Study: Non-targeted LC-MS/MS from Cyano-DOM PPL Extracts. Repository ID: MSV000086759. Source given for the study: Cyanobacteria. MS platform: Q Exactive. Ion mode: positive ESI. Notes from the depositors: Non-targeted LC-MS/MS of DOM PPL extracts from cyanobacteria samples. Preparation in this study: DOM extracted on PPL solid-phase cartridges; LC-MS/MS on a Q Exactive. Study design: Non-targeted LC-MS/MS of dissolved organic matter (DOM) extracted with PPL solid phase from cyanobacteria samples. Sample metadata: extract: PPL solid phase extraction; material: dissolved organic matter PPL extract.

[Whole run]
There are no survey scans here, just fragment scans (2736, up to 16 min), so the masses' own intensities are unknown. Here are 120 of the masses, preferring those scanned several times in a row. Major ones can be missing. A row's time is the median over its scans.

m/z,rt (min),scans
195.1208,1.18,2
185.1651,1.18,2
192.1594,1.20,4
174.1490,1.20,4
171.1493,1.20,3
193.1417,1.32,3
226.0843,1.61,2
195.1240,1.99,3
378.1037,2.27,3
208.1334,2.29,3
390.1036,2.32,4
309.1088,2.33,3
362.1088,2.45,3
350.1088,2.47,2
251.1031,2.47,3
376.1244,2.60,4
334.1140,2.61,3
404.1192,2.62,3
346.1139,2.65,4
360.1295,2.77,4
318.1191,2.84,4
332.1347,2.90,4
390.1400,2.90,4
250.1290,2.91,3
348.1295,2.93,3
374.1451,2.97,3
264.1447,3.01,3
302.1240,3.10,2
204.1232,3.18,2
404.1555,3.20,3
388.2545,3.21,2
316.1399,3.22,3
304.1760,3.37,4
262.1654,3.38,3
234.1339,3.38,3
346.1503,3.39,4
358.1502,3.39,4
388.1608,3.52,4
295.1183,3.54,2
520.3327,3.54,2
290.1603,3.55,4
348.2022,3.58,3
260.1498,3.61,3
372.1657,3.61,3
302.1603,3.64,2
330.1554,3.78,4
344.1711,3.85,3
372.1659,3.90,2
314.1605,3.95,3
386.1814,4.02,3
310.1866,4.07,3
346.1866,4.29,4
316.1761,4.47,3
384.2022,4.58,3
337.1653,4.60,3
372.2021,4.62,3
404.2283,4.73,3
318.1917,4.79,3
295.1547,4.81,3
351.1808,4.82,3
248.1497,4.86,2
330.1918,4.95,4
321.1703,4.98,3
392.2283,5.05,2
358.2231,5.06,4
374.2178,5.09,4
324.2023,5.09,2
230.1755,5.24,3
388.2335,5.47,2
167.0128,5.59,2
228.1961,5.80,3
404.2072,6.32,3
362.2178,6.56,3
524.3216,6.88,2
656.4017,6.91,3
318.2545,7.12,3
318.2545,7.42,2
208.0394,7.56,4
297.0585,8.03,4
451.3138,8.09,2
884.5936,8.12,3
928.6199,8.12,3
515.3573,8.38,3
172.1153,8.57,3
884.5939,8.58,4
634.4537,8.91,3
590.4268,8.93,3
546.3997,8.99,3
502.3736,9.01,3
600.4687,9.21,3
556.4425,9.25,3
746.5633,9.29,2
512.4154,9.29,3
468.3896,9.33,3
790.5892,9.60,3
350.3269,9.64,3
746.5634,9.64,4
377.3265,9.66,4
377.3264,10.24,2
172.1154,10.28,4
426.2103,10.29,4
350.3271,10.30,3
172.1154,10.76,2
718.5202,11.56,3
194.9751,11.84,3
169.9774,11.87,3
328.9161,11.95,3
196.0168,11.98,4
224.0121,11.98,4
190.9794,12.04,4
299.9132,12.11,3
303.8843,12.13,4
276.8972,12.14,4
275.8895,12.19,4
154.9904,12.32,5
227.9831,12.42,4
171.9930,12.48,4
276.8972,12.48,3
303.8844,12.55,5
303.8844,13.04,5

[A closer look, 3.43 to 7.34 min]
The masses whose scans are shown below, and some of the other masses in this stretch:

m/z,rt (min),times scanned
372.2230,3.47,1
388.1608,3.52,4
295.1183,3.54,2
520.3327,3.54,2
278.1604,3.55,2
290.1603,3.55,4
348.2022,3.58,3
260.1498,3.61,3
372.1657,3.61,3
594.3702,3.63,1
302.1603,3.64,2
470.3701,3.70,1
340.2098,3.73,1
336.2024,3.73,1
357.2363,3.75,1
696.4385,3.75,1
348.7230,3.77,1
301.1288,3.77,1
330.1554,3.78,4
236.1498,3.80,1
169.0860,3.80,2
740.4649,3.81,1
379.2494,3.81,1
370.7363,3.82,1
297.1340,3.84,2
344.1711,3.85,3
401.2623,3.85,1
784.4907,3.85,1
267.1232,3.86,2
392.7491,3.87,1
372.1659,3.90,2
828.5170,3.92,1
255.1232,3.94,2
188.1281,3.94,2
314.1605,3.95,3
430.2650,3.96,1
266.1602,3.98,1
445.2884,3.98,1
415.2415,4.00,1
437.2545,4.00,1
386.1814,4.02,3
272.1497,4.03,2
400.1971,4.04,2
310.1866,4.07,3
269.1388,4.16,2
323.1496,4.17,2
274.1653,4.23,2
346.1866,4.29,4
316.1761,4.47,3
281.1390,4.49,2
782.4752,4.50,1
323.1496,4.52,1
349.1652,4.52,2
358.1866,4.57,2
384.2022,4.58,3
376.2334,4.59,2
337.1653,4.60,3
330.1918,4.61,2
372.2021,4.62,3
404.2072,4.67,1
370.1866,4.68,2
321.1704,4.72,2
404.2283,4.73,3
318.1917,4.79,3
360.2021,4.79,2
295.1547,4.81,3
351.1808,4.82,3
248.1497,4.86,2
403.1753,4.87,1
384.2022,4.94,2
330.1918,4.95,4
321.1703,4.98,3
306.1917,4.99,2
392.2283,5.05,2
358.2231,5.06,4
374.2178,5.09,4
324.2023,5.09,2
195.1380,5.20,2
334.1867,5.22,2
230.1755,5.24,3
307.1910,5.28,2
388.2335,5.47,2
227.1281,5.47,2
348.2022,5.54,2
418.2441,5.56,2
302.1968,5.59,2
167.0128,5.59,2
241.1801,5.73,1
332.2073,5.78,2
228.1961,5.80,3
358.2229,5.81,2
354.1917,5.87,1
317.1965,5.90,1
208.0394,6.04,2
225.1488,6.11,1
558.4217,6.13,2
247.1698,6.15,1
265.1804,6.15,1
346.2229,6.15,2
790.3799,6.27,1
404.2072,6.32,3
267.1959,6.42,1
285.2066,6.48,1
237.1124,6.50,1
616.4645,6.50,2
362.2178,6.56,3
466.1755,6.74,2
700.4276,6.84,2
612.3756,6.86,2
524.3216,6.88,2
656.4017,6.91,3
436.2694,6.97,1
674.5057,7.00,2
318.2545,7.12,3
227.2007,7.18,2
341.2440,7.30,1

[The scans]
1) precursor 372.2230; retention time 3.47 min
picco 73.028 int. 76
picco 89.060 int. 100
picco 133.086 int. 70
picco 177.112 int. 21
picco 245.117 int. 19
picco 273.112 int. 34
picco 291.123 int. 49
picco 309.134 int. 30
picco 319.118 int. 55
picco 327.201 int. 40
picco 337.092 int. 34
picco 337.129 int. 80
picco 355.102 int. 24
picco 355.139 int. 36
Tentative composition C15H34NO9+. A better scan would help confirm this. Some main peaks are unassigned, so the spectrum may be mixed.

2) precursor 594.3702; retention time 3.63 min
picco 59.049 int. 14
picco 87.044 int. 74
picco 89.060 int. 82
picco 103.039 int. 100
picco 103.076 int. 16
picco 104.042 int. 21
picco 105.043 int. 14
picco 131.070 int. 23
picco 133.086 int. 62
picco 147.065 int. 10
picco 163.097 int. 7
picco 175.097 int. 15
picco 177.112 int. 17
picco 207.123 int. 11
Likely formula C25H52O14 ([M+NH4]+, ion C25H56NO14+). A better scan would help confirm this.
Peak assignments:
59.049: C3H7O+
87.044: C4H7O2+
89.060: C4H9O2+
103.039: C4H7O3+
103.076: C5H11O2+
131.070: C6H11O3+
133.086: C6H13O3+
147.065: C6H11O4+
163.097: C7H15O4+
175.097: C8H15O4+
177.112: C8H17O4+
207.123: C9H19O5+

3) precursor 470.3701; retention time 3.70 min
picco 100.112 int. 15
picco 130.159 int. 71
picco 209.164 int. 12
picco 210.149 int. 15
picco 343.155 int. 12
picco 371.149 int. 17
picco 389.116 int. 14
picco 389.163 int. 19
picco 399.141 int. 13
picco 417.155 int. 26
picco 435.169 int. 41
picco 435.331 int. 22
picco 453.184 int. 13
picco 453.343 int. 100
Tentatively O=C1CCCCC(=O)NCCCCCCNC(=O)CCCCC(=O)NCCCCCCN1 or a related isomer (C24H44N4O4, [M+NH4]+).
Peak assignments:
100.112: C6H14N+
130.159: C8H20N+
209.164: C12H21N2O+
210.149: C12H20NO2+
435.331: C24H43N4O3+ (loss of H2O + NH3)
453.343: C24H45N4O4+ (loss of NH3)
Structure candidates for C24H44N4O4 [M+NH4]+, most likely first:
O=C1CCCCC(=O)NCCCCCCNC(=O)CCCCC(=O)NCCCCCCN1: 0.27
O=C1CCCCCNC(=O)CCCCCNC(=O)CCCCCNC(=O)CCCCCN1: 0.04
not listed: 0.69

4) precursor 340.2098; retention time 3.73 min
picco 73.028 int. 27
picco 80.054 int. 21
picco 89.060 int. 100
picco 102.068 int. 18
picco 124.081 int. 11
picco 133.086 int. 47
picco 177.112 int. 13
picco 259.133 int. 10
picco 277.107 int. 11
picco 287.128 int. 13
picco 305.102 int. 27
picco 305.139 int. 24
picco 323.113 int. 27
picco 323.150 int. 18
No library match. No formula scored well. By mass alone: 89.060 C4H9O2+, 73.028 C3H5O2+. Possible markers: 89.060 (polyethylene glycol unit).

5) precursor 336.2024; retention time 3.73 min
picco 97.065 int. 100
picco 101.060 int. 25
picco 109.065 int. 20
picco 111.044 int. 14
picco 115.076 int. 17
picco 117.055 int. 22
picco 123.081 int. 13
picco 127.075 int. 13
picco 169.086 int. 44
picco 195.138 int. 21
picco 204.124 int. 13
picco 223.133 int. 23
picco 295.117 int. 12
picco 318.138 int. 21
Likely formula C15H26O7 ([M+NH4]+, ion C15H30NO7+).
Peak assignments:
97.065: C6H9O+
101.060: C5H9O2+
109.065: C7H9O+
111.044: C6H7O2+
115.076: C6H11O2+
117.055: C5H9O3+
123.081: C8H11O+
127.075: C7H11O2+
169.086: C9H13O3+
195.138: C12H19O2+
204.124: C9H18NO4+ (loss of C6H12O3)
223.133: C13H19O3+

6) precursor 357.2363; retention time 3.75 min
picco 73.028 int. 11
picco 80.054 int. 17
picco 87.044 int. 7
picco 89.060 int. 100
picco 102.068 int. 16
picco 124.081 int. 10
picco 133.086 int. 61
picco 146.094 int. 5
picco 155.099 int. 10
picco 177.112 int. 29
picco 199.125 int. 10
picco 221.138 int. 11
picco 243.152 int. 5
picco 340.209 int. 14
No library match. No formula scored well. Precursor loses NH3 to 340.209. By mass alone: 89.060 C4H9O2+, 87.044 C4H7O2+, 73.028 C3H5O2+. Possible markers: 89.060 (polyethylene glycol unit).

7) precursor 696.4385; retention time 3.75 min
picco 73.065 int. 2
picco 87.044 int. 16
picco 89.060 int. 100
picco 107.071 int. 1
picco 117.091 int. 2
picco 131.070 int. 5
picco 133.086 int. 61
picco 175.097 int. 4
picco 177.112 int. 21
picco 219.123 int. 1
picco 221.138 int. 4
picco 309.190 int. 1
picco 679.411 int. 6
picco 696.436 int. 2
[M+NH4]+ of C30H62O16, probably HO-PEG15-OH, OCCOCCOCCOCCOCCOCCOCCOCCOCCOCCOCCOCCOCCOCCOCCO.
Peak assignments:
87.044: C4H7O2+
89.060: C4H9O2+ from *CCOCCO
131.070: C6H11O3+
133.086: C6H13O3+ from *CCOCCOCCO
177.112: C8H17O4+ from *CCOCCOCCOCCO
679.411: C30H63O16+ (loss of NH3)
696.436: precursor
Structure candidates for C30H62O16 [M+NH4]+, most likely first:
HO-PEG15-OH, OCCOCCOCCOCCOCCOCCOCCOCCOCCOCCOCCOCCOCCOCCOCCO: 0.89
not listed: 0.11

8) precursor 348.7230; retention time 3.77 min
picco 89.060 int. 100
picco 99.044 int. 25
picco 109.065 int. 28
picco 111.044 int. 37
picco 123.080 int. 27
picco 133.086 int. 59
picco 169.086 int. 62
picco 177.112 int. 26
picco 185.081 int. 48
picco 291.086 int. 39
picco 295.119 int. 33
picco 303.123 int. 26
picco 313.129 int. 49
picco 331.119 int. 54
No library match. No formula scored well. By mass alone: 99.044 C5H7O2+, 89.060 C4H9O2+. Possible markers: 89.060 (polyethylene glycol unit).

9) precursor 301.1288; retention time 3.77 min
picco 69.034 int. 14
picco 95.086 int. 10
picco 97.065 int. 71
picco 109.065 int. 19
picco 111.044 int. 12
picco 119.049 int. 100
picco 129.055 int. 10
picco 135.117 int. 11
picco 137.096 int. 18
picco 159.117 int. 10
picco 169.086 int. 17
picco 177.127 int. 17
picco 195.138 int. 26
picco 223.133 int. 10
Tentatively Cc1ccc(C(=O)OCC(O)C(O)C(O)C(O)CO)cc1 or a related isomer (C14H20O7, [M+H]+). Likely class: Benzene and substituted derivatives.
Peak assignments:
69.034: C4H5O+
95.086: C7H11+
97.065: C6H9O+
109.065: C7H9O+ (loss of C7H12O6)
111.044: C6H7O2+ (loss of C8H14O5)
119.049: C8H7O+ (loss of C6H14O6)
129.055: C6H9O3+ (loss of C8H12O4)
135.117: C10H15+ (loss of C4H6O7)
137.096: C9H13O+ (loss of C5H8O6)
159.117: C12H15+ (loss of C2H6O7)
169.086: C9H13O3+ (loss of C5H8O4)
177.127: C12H17O+ (loss of C2H4O6)
195.138: C12H19O2+ (loss of C2H2O5)
223.133: C13H19O3+ (loss of CH2O4)
Structure candidates for C14H20O7 [M+H]+, most likely first:
Cc1ccc(C(=O)OCC(O)C(O)C(O)C(O)CO)cc1: 0.24
Cc1ccccc1C(=O)OCC(O)C(O)C(O)C(O)CO: 0.08
not listed: 0.68

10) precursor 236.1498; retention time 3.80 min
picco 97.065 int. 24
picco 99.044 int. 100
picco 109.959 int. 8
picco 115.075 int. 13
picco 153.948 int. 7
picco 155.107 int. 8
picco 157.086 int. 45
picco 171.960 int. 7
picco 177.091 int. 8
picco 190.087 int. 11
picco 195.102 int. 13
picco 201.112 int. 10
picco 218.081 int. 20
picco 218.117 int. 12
Likely formula C10H18O5 ([M+NH4]+, ion C10H22NO5+).
Peak assignments:
97.065: C6H9O+
99.044: C5H7O2+
115.075: C6H11O2+ (loss of C4H11NO3)
155.107: C9H15O2+
157.086: C8H13O3+
201.112: C10H17O4+ (loss of H2O + NH3)

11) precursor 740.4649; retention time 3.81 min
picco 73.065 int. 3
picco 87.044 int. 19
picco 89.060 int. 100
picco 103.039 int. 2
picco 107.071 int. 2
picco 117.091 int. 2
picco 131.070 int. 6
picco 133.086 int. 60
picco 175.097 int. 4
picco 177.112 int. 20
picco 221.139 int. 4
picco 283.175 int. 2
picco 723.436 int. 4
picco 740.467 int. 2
[M+NH4]+ of C32H66O17, probably HO-PEG16-OH, OCCOCCOCCOCCOCCOCCOCCOCCOCCOCCOCCOCCOCCOCCOCCOCCO. Likely class: Organooxygen compounds.
Peak assignments:
87.044: C4H7O2+
89.060: C4H9O2+ from *CCOCCO
131.070: C6H11O3+
133.086: C6H13O3+ from *CCOCCOCCO
175.097: C8H15O4+
177.112: C8H17O4+ from *CCOCCOCCOCCO
221.139: C10H21O5+ from *CCOCCOCCOCCOCCO
723.436: C32H67O17+ (loss of NH3)
740.467: precursor
Structure candidates for C32H66O17 [M+NH4]+, most likely first:
HO-PEG16-OH, OCCOCCOCCOCCOCCOCCOCCOCCOCCOCCOCCOCCOCCOCCOCCOCCO: 0.83
not listed: 0.17

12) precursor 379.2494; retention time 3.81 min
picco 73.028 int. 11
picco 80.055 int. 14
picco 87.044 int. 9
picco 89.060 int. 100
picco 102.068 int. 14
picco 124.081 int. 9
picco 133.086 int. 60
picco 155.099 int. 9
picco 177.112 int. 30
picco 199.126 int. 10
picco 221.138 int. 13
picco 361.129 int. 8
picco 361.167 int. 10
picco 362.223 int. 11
Tentative composition C22H35O5+.
Peak assignments:
73.028: C3H5O2+
87.044: C4H7O2+

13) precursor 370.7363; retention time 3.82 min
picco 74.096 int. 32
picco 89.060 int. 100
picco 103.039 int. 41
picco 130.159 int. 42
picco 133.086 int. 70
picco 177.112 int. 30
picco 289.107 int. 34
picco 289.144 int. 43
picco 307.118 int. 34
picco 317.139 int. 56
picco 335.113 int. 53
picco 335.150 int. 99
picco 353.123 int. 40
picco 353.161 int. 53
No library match. No formula scored well. By mass alone: 130.159 C8H20N+, 103.039 C4H7O3+, 89.060 C4H9O2+, 74.096 C4H12N+. Possible markers: 89.060 (polyethylene glycol unit).

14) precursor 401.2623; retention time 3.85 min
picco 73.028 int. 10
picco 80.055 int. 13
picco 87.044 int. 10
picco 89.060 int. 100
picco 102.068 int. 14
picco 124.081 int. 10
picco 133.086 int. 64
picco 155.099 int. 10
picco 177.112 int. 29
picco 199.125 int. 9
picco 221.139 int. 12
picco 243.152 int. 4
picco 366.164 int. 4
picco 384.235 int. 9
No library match. No formula scored well. By mass alone: 89.060 C4H9O2+, 87.044 C4H7O2+, 73.028 C3H5O2+. Possible markers: 89.060 (polyethylene glycol unit).

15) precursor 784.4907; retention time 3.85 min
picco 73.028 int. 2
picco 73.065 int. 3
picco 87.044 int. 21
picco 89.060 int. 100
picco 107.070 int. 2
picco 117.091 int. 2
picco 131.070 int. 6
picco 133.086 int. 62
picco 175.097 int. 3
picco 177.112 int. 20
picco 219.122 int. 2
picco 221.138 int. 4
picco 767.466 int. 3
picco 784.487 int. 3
[M+NH4]+ of C34H70O18, probably HO-PEG17-OH, OCCOCCOCCOCCOCCOCCOCCOCCOCCOCCOCCOCCOCCOCCOCCOCCOCCO. Likely class: Organooxygen compounds.
Peak assignments:
87.044: C4H7O2+
89.060: C4H9O2+ from *CCOCCO
131.070: C6H11O3+
133.086: C6H13O3+ from *CCOCCOCCO
177.112: C8H17O4+ from *CCOCCOCCOCCO
784.487: precursor
Structure candidates for C34H70O18 [M+NH4]+, most likely first:
HO-PEG17-OH, OCCOCCOCCOCCOCCOCCOCCOCCOCCOCCOCCOCCOCCOCCOCCOCCOCCO: 0.87
not listed: 0.13

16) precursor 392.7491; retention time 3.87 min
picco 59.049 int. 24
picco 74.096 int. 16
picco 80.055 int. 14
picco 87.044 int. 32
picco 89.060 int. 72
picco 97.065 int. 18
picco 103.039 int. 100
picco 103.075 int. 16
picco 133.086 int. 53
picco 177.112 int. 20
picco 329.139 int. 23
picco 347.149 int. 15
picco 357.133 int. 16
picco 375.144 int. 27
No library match. No formula scored well. By mass alone: 103.039 C4H7O3+, 89.060 C4H9O2+, 87.044 C4H7O2+, 74.096 C4H12N+, 59.049 C3H7O+. Possible markers: 89.060 (polyethylene glycol unit).

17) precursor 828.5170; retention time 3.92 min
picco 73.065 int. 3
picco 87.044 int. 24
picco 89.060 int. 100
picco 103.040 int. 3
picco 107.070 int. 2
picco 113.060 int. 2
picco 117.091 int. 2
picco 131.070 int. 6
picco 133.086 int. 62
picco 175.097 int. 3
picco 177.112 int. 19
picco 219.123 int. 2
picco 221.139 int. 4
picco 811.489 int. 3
[M+NH4]+ of C36H74O19, probably OCCOCCOCCOCCOCCOCCOCCOCCOCCOCCOCCOCCOCCOCCOCCOCCOCCOCCO. Likely class: Organooxygen compounds.
Peak assignments:
87.044: C4H7O2+
89.060: C4H9O2+ from *CCOCCO
131.070: C6H11O3+
133.086: C6H13O3+ from *CCOCCOCCO
177.112: C8H17O4+ from *CCOCCOCCOCCO
Structure candidates for C36H74O19 [M+NH4]+, most likely first:
OCCOCCOCCOCCOCCOCCOCCOCCOCCOCCOCCOCCOCCOCCOCCOCCOCCOCCO: 0.70
not listed: 0.30

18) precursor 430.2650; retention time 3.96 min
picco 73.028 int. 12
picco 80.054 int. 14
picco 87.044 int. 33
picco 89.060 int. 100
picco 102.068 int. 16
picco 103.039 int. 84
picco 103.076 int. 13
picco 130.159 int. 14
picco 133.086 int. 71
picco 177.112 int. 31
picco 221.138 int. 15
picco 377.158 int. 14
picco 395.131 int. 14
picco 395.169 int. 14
Tentatively CCOC(=O)COCCOCCOCCOCCOCCOCCOCCO (C18H36O10, [M+NH4]+). A better scan would help confirm this.
Peak assignments:
73.028: C3H5O2+
87.044: C4H7O2+
89.060: C4H9O2+
103.039: C4H7O3+
103.076: C5H11O2+
133.086: C6H13O3+
177.112: C8H17O4+
221.138: C10H21O5+
Structure candidates for C18H36O10 [M+NH4]+, most likely first:
CCOC(=O)COCCOCCOCCOCCOCCOCCOCCO: 0.63
COC(=O)CCOCCOCCOCCOCCOCCOCCOCCO: 0.05
not listed: 0.32

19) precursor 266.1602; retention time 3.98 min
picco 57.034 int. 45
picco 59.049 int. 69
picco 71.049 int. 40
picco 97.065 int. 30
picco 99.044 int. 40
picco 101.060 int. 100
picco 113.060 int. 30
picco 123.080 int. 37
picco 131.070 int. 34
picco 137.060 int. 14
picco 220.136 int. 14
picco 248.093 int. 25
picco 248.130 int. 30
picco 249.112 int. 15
Likely formula C11H20O6 ([M+NH4]+, ion C11H24NO6+).
Peak assignments:
57.034: C3H5O+
59.049: C3H7O+
71.049: C4H7O+ (loss of C7H17NO5)
97.065: C6H9O+
99.044: C5H7O2+
101.060: C5H9O2+ (loss of C6H15NO4)
113.060: C6H9O2+
123.080: C8H11O+
131.070: C6H11O3+ (loss of C5H13NO3)
137.060: C8H9O2+

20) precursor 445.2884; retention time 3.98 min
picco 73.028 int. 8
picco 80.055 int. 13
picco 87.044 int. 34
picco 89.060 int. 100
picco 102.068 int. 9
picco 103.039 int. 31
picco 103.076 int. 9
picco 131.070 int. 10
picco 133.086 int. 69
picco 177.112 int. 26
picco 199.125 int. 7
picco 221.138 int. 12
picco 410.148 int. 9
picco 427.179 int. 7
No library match. No formula scored well. By mass alone: 103.076 C5H11O2+, 103.039 C4H7O3+, 89.060 C4H9O2+, 87.044 C4H7O2+, 73.028 C3H5O2+. Possible markers: 89.060 (polyethylene glycol unit).

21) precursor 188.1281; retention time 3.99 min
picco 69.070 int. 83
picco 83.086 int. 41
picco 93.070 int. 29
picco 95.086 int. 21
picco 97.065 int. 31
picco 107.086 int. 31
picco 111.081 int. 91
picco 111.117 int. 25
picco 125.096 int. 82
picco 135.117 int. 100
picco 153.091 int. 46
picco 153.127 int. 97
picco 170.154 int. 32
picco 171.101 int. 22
The ion is C9H18NO3+.
Peak assignments:
69.070: C5H9+ (loss of C4H9NO3)
83.086: C6H11+ (loss of C3H7NO3)
93.070: C7H9+
95.086: C7H11+ (loss of C2H7NO3)
97.065: C6H9O+ (loss of C3H9NO2)
107.086: C8H11+
111.081: C7H11O+ (loss of C2H7NO2)
111.117: C8H15+ (loss of CH3NO3)
125.096: C8H13O+ (loss of CH5NO2)
153.091: C9H13O2+ (loss of H2O + NH3)
171.101: C9H15O3+ (loss of NH3)

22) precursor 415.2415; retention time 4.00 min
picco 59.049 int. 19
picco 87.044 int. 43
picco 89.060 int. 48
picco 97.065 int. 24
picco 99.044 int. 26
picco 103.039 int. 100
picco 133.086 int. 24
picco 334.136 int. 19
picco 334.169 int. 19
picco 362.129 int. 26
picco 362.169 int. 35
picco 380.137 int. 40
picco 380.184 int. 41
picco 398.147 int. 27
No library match. No formula scored well. By mass alone: 103.039 C4H7O3+, 89.060 C4H9O2+, 87.044 C4H7O2+, 59.049 C3H7O+. Possible markers: 89.060 (polyethylene glycol unit).

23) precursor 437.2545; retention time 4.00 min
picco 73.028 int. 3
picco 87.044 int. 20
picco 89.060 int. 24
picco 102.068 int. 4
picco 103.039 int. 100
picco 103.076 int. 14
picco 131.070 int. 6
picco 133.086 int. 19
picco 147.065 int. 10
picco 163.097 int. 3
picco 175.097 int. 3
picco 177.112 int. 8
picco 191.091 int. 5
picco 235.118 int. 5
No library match. Tentative formulas, best first: C24H37O7+, score 0.60. The first would be C24H36O7 as [M+H]+. If C24H37O7+: fragment formulas: 235.118 C10H19O6+, 191.091 C8H15O5+, 147.065 C6H11O4+, 131.070 C6H11O3+, 103.076 C5H11O2+, 103.039 C4H7O3+, 87.044 C4H7O2+.

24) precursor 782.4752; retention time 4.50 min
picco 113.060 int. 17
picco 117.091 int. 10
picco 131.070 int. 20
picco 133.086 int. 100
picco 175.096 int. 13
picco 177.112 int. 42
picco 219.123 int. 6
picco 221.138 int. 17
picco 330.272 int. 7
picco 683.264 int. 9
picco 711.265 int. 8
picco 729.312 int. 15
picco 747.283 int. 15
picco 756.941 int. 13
Tentative composition C34H72NO18+.
Peak assignments:
113.060: C6H9O2+
117.091: C6H13O2+
131.070: C6H11O3+
133.086: C6H13O3+
175.096: C8H15O4+
177.112: C8H17O4+
219.123: C10H19O5+
221.138: C10H21O5+

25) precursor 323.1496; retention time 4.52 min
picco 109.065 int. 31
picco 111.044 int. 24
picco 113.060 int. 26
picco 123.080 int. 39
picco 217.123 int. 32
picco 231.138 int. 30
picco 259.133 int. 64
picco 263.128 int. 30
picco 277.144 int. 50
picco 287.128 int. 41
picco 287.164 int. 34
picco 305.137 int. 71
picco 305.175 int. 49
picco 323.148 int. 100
Likely formula C17H22O6 ([M+H]+, ion C17H23O6+). A better scan would help confirm this.
Peak assignments:
109.065: C7H9O+
111.044: C6H7O2+
113.060: C6H9O2+
123.080: C8H11O+
217.123: C14H17O2+ (loss of C3H6O4)
231.138: C15H19O2+ (loss of C2H4O4)
259.133: C16H19O3+ (loss of CH2O2 + H2O)
263.128: C15H19O4+ (loss of C2H4O2)
277.144: C16H21O4+ (loss of CH2O2)
287.128: C17H19O4+ (loss of 2 H2O)
305.137: C17H21O5+ (loss of H2O)
323.148: precursor
Structure candidates for C17H22O6 [M+H]+, most likely first:
CC1CC2OC(=O)C3(C)C2C(OC3(C)O)C2(C)C(=O)C3OC3C12: 0.06
CC(C=CC1(O)C(C)=C(CC(=O)O)C(=O)CC1(C)C)=CC(=O)O: 0.05
CC1CCC23C4C(=O)OC2(OC2OC(=O)C4C2(C)C3(C)C)C1O: 0.04
not listed: 0.85

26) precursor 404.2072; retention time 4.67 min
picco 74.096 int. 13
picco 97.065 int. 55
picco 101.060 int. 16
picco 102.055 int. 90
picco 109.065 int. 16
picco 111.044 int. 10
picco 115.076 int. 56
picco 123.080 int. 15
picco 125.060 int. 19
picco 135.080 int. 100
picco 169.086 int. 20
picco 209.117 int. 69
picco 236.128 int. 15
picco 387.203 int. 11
Tentative composition C22H30NO6+.
Peak assignments:
74.096: C4H12N+
97.065: C6H9O+
101.060: C5H9O2+
102.055: C4H8NO2+
109.065: C7H9O+
111.044: C6H7O2+
115.076: C6H11O2+
123.080: C8H11O+
125.060: C7H9O2+
135.080: C9H11O+
169.086: C9H13O3+
209.117: C12H17O3+ (loss of C10H13NO3)
236.128: C13H18NO3+ (loss of C9H12O3)
387.203: C22H29NO5+•

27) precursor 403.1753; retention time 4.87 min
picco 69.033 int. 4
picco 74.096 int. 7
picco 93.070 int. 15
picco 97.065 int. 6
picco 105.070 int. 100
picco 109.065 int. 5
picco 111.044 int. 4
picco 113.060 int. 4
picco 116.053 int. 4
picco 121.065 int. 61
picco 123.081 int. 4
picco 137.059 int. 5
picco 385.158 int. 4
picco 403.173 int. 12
Likely formula C22H26O7 ([M+H]+, ion C22H27O7+).
Peak assignments:
69.033: C4H5O+
93.070: C7H9+
97.065: C6H9O+
105.070: C8H9+
109.065: C7H9O+
111.044: C6H7O2+
113.060: C6H9O2+
121.065: C8H9O+
123.081: C8H11O+
137.059: C8H9O2+
403.173: precursor

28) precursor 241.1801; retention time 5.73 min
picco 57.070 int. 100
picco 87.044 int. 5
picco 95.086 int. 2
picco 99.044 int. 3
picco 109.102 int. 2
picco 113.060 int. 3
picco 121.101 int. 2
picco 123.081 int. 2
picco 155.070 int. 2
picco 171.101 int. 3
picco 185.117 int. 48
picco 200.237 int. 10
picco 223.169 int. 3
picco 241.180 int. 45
The ion is C14H25O3+.
Peak assignments:
57.070: C4H9+ (loss of C10H16O3)
87.044: C4H7O2+ (loss of C10H18O)
185.117: C10H17O3+ (loss of C4H8)
241.180: precursor

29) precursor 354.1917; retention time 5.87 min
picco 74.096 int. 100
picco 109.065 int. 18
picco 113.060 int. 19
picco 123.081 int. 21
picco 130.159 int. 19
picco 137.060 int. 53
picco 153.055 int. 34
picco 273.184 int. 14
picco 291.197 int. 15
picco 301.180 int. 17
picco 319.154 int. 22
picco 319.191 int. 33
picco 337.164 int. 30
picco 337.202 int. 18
The ion is C18H28NO6+.
Peak assignments:
109.065: C7H9O+
113.060: C6H9O2+
123.081: C8H11O+
137.060: C8H9O2+
153.055: C8H9O3+
319.154: C18H23O5+ (loss of H2O + NH3)
337.164: C18H25O6+ (loss of NH3)

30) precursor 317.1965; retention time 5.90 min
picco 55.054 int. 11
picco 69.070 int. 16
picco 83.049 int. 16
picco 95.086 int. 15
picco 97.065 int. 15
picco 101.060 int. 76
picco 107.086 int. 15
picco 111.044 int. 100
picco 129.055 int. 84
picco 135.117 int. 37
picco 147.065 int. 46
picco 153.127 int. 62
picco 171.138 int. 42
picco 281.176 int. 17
Likely formula C16H28O6 ([M+H]+, ion C16H29O6+).
Peak assignments:
55.054: C4H7+
69.070: C5H9+
83.049: C5H7O+
95.086: C7H11+
97.065: C6H9O+
101.060: C5H9O2+
107.086: C8H11+
111.044: C6H7O2+
129.055: C6H9O3+ (loss of C10H20O3)
135.117: C10H15+ (loss of C6H14O6)
147.065: C6H11O4+ (loss of C10H18O2)
153.127: C10H17O+ (loss of C6H12O5)
171.138: C10H19O2+ (loss of C6H10O4)
281.176: C16H25O4+ (loss of 2 H2O)

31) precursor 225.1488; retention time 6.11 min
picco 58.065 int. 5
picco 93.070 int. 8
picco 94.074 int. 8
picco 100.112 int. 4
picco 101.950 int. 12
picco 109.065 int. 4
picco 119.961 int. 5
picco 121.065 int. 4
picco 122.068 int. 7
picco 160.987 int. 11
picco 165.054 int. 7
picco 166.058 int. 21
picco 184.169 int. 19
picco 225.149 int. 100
Likely formula C13H20O3 ([M+H]+, ion C13H21O3+).

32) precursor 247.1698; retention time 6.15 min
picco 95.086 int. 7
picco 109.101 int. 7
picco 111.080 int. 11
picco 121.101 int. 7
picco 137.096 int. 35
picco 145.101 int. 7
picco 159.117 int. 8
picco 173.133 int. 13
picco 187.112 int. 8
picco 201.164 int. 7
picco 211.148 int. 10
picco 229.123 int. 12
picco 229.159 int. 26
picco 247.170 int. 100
The ion is C16H23O2+.
Peak assignments:
95.086: C7H11+ (loss of C9H12O2)
109.101: C8H13+ (loss of C8H10O2)
111.080: C7H11O+ (loss of C9H12O)
121.101: C9H13+ (loss of C7H10O2)
137.096: C9H13O+ (loss of C7H10O)
145.101: C11H13+ (loss of C5H10O2)
159.117: C12H15+ (loss of C4H8O2)
173.133: C13H17+ (loss of C3H6O2)
187.112: C13H15O+ (loss of C3H8O)
201.164: C15H21+ (loss of CH2O2)
211.148: C16H19+ (loss of 2 H2O)
229.159: C16H21O+ (loss of H2O)
247.170: precursor

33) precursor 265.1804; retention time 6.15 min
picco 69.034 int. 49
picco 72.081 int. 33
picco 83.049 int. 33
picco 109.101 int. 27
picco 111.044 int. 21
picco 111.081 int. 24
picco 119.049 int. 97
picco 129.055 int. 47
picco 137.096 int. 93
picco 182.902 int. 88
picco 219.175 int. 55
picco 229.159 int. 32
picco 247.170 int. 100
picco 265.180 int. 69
The ion is C16H25O3+.
Peak assignments:
69.034: C4H5O+ (loss of C12H20O2)
83.049: C5H7O+ (loss of C11H18O2)
109.101: C8H13+ (loss of C8H12O3)
111.044: C6H7O2+ (loss of C10H18O)
111.081: C7H11O+ (loss of C9H14O2)
119.049: C8H7O+ (loss of C8H18O2)
129.055: C6H9O3+ (loss of C10H16)
137.096: C9H13O+ (loss of C7H12O2)
219.175: C15H23O+ (loss of CH2O2)
229.159: C16H21O+ (loss of 2 H2O)
247.170: C16H23O2+ (loss of H2O)
265.180: precursor

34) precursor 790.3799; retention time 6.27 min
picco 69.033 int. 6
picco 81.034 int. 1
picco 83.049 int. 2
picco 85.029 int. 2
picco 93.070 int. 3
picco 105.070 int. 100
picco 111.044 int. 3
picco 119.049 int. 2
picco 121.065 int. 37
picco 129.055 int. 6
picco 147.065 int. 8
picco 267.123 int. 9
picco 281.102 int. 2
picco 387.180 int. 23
Likely formula C22H26O6 ([2M+NH4]+, ion C44H56NO12+). This ion alone may not settle the call.
Peak assignments:
69.033: C4H5O+
105.070: C8H9+
121.065: C8H9O+
129.055: C6H9O3+
147.065: C6H11O4+
267.123: C14H19O5+
387.180: C22H27O6+

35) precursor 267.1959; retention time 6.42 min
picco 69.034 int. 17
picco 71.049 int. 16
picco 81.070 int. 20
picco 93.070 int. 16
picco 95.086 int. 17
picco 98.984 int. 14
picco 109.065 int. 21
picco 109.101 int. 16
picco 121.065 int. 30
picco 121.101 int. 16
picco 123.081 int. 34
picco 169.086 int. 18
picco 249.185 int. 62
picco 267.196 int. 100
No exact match. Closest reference: FA 18:2;O3 ([M+H-2H2O]+ 293.2111), shifted by -26.0157 (-C2H2). That gives C16H27O3+. The link is tentative.
Peak assignments:
69.034: C4H5O+ (loss of C12H22O2)
71.049: C4H7O+ (loss of C12H20O2)
81.070: C6H9+ (loss of C10H18O3)
93.070: C7H9+ (loss of C9H18O3)
95.086: C7H11+ (loss of C9H16O3)
109.065: C7H9O+ (loss of C9H18O2)
109.101: C8H13+ (loss of C8H14O3)
121.065: C8H9O+ (loss of C8H18O2)
121.101: C9H13+ (loss of C7H14O3)
123.081: C8H11O+ (loss of C8H16O2)
249.185: C16H25O2+ (loss of H2O)
267.196: precursor

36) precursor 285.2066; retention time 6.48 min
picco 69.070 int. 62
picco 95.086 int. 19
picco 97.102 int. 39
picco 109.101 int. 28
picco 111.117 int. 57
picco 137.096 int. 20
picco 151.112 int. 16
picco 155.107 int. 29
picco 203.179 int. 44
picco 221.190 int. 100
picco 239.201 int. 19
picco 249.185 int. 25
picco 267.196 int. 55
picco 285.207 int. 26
The ion is C16H29O4+.
Peak assignments:
69.070: C5H9+
95.086: C7H11+ (loss of C9H18O4)
97.102: C7H13+ (loss of C9H16O4)
109.101: C8H13+ (loss of C8H16O4)
111.117: C8H15+ (loss of C8H14O4)
137.096: C9H13O+ (loss of C7H16O3)
151.112: C10H15O+ (loss of C6H14O3)
155.107: C9H15O2+ (loss of C7H14O2)
203.179: C15H23+
221.190: C15H25O+ (loss of CH2O2 + H2O)
239.201: C15H27O2+ (loss of CH2O2)
249.185: C16H25O2+ (loss of 2 H2O)
267.196: C16H27O3+ (loss of H2O)
285.207: precursor

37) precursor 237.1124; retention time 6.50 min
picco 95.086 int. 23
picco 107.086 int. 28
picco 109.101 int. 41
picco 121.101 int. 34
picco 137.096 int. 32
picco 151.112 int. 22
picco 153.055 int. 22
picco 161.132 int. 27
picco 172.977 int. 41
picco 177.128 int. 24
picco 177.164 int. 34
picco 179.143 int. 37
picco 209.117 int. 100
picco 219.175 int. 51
The ion is C13H17O4+.
Peak assignments:
95.086: C7H11+ (loss of C6H6O4)
107.086: C8H11+ (loss of C5H6O4)
109.101: C8H13+ (loss of C5H4O4)
121.101: C9H13+ (loss of C4H4O4)
137.096: C9H13O+ (loss of C4H4O3)
151.112: C10H15O+ (loss of C3H2O3)
153.055: C8H9O3+ (loss of C5H8O)
209.117: C12H17O3+ (loss of CO)

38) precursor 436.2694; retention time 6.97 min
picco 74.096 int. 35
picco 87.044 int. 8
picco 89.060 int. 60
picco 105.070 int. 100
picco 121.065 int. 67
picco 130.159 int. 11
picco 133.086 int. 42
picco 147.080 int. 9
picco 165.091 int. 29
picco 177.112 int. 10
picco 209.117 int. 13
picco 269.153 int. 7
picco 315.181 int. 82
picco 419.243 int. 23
The ion is C24H38NO6+.
Peak assignments:
87.044: C4H7O2+
105.070: C8H9+
121.065: C8H9O+
147.080: C10H11O+
165.091: C10H13O2+
209.117: C12H17O3+
315.181: C16H27O6+ (loss of C8H11N)
419.243: C24H35O6+ (loss of NH3)

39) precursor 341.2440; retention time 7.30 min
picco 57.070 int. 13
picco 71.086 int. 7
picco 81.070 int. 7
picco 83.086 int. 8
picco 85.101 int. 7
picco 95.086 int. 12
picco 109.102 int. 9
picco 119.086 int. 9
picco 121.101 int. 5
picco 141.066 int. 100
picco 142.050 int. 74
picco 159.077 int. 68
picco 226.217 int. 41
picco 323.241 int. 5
Likely formula C18H32N2O4 ([M+H]+, ion C18H33N2O4+).
Peak assignments:
57.070: C4H9+
71.086: C5H11+
81.070: C6H9+
83.086: C6H11+
85.101: C6H13+
95.086: C7H11+
109.102: C8H13+
119.086: C9H11+
121.101: C9H13+
141.066: C6H9N2O2+
142.050: C6H8NO3+ (loss of C12H25NO)
159.077: C6H11N2O3+ (loss of C12H22O)
226.217: C14H28NO+ (loss of C4H5NO3)

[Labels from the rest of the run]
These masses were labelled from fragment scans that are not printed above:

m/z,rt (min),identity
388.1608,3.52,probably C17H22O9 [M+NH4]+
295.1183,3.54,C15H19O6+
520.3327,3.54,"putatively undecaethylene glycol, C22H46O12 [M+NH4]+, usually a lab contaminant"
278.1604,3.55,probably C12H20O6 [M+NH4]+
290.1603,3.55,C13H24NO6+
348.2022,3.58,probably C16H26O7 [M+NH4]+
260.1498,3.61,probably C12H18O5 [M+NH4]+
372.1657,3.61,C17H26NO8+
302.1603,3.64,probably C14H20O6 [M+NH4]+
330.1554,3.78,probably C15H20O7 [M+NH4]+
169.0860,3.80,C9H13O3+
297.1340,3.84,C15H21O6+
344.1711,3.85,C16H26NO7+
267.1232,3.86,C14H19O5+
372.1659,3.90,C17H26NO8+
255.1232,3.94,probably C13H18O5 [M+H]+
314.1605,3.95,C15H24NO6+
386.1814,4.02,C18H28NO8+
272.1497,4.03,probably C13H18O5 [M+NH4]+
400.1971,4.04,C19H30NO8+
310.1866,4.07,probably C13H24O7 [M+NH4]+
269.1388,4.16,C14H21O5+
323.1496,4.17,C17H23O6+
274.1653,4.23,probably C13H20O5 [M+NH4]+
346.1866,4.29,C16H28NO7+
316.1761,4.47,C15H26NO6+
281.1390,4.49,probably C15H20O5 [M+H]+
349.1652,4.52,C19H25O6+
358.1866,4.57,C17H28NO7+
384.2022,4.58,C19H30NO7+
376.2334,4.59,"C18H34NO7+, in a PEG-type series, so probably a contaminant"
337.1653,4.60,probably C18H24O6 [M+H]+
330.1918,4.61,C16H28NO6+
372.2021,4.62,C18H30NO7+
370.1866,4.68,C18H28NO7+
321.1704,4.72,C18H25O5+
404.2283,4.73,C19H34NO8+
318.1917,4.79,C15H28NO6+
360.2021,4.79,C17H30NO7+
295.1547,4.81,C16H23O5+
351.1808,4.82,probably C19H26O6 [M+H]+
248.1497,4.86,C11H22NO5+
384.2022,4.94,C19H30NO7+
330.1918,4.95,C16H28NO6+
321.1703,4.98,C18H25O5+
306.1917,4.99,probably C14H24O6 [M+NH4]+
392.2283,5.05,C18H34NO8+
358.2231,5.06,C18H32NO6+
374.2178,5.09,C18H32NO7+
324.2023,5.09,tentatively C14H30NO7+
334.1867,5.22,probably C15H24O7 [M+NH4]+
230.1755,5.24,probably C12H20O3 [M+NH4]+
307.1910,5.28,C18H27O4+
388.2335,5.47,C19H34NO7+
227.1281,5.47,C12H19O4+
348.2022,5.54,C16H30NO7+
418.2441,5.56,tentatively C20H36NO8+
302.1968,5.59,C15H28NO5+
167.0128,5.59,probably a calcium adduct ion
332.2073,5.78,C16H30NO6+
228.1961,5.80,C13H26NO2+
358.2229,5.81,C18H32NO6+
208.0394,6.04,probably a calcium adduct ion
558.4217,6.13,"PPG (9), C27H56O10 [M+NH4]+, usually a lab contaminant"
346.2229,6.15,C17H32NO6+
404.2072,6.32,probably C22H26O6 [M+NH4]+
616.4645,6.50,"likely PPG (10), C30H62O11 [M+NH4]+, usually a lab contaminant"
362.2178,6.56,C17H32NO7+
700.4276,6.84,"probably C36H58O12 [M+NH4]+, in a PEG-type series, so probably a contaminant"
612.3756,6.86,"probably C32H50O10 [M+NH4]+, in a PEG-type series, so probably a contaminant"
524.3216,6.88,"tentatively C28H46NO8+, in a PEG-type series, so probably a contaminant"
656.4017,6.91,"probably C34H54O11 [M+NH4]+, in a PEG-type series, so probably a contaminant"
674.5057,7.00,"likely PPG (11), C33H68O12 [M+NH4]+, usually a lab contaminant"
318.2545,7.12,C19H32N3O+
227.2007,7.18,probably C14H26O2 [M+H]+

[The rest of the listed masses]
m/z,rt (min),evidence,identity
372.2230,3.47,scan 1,"tentatively C15H34NO9+ (the spectrum may be mixed), in a PEG-type series, so probably a contaminant"
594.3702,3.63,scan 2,probably C25H52O14 [M+NH4]+
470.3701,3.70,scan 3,"tentatively O=C1CCCCC(=O)NCCCCCCNC(=O)CCCCC(=O)NCCCCCCN1 or an isomer, C24H44N4O4 [M+NH4]+, usually a lab contaminant"
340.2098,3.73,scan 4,unknown
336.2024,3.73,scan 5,probably C15H26O7 [M+NH4]+
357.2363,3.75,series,"probably a PEG-type polymer or detergent, in a series with steps of C2H4O"
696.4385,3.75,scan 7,"likely HO-PEG15-OH, C30H62O16 [M+NH4]+, usually a lab contaminant"
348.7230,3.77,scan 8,unknown
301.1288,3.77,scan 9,"tentatively Cc1ccc(C(=O)OCC(O)C(O)C(O)C(O)CO)cc1 or an isomer, C14H20O7 [M+H]+"
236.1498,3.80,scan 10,probably C10H18O5 [M+NH4]+
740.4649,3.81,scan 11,"likely HO-PEG16-OH, C32H66O17 [M+NH4]+, usually a lab contaminant"
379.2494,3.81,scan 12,"tentatively C22H35O5+, in a PEG-type series, so probably a contaminant"
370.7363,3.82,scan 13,unknown
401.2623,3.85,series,"probably a PEG-type polymer or detergent, in a series with steps of C2H4O"
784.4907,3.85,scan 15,"likely HO-PEG17-OH, C34H70O18 [M+NH4]+, usually a lab contaminant"
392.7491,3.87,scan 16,unknown
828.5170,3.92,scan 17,"likely OCCOCCOCCOCCOCCOCCOCCOCCOCCOCCOCCOCCOCCOCCOCCOCCOCCOCCO, C36H74O19 [M+NH4]+, usually a lab contaminant"
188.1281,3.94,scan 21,C9H18NO3+
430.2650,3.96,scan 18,"tentatively CCOC(=O)COCCOCCOCCOCCOCCOCCOCCO, C18H36O10 [M+NH4]+, usually a lab contaminant"
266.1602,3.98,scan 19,probably C11H20O6 [M+NH4]+
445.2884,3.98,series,"probably a PEG-type polymer or detergent, in a series with steps of C2H4O"
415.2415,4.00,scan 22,unknown
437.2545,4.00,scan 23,unknown
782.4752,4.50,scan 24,tentatively C34H72NO18+
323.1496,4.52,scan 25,probably C17H22O6 [M+H]+
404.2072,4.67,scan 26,tentatively C22H30NO6+
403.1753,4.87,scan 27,probably C22H26O7 [M+H]+
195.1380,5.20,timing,probably [M+H-H2O]+ of the molecule that gives 230.1755 (C12H20O3)
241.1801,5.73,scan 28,C14H25O3+
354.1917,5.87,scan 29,C18H28NO6+
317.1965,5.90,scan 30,probably C16H28O6 [M+H]+
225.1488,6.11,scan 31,probably C13H20O3 [M+H]+
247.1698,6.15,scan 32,C16H23O2+
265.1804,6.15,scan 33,C16H25O3+
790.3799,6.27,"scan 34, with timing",probably [2M+NH4]+ of the molecule that gives 404.2072 (C22H26O6)
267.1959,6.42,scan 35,C16H27O3+
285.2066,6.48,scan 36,C16H29O4+
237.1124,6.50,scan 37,C13H17O4+
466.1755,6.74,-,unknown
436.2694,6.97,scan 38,"C24H38NO6+, in a PEG-type series, so probably a contaminant"
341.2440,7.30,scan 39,probably C18H32N2O4 [M+H]+

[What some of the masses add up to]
- At 5.24 min, 2 masses probably come from one molecule, C12H20O3: 230.1755 [M+NH4]+ and 195.1380 [M+H-H2O]+.
- At 6.32 min, 2 masses probably come from one molecule, C22H26O6: 404.2072 [M+NH4]+ and 790.3799 [2M+NH4]+.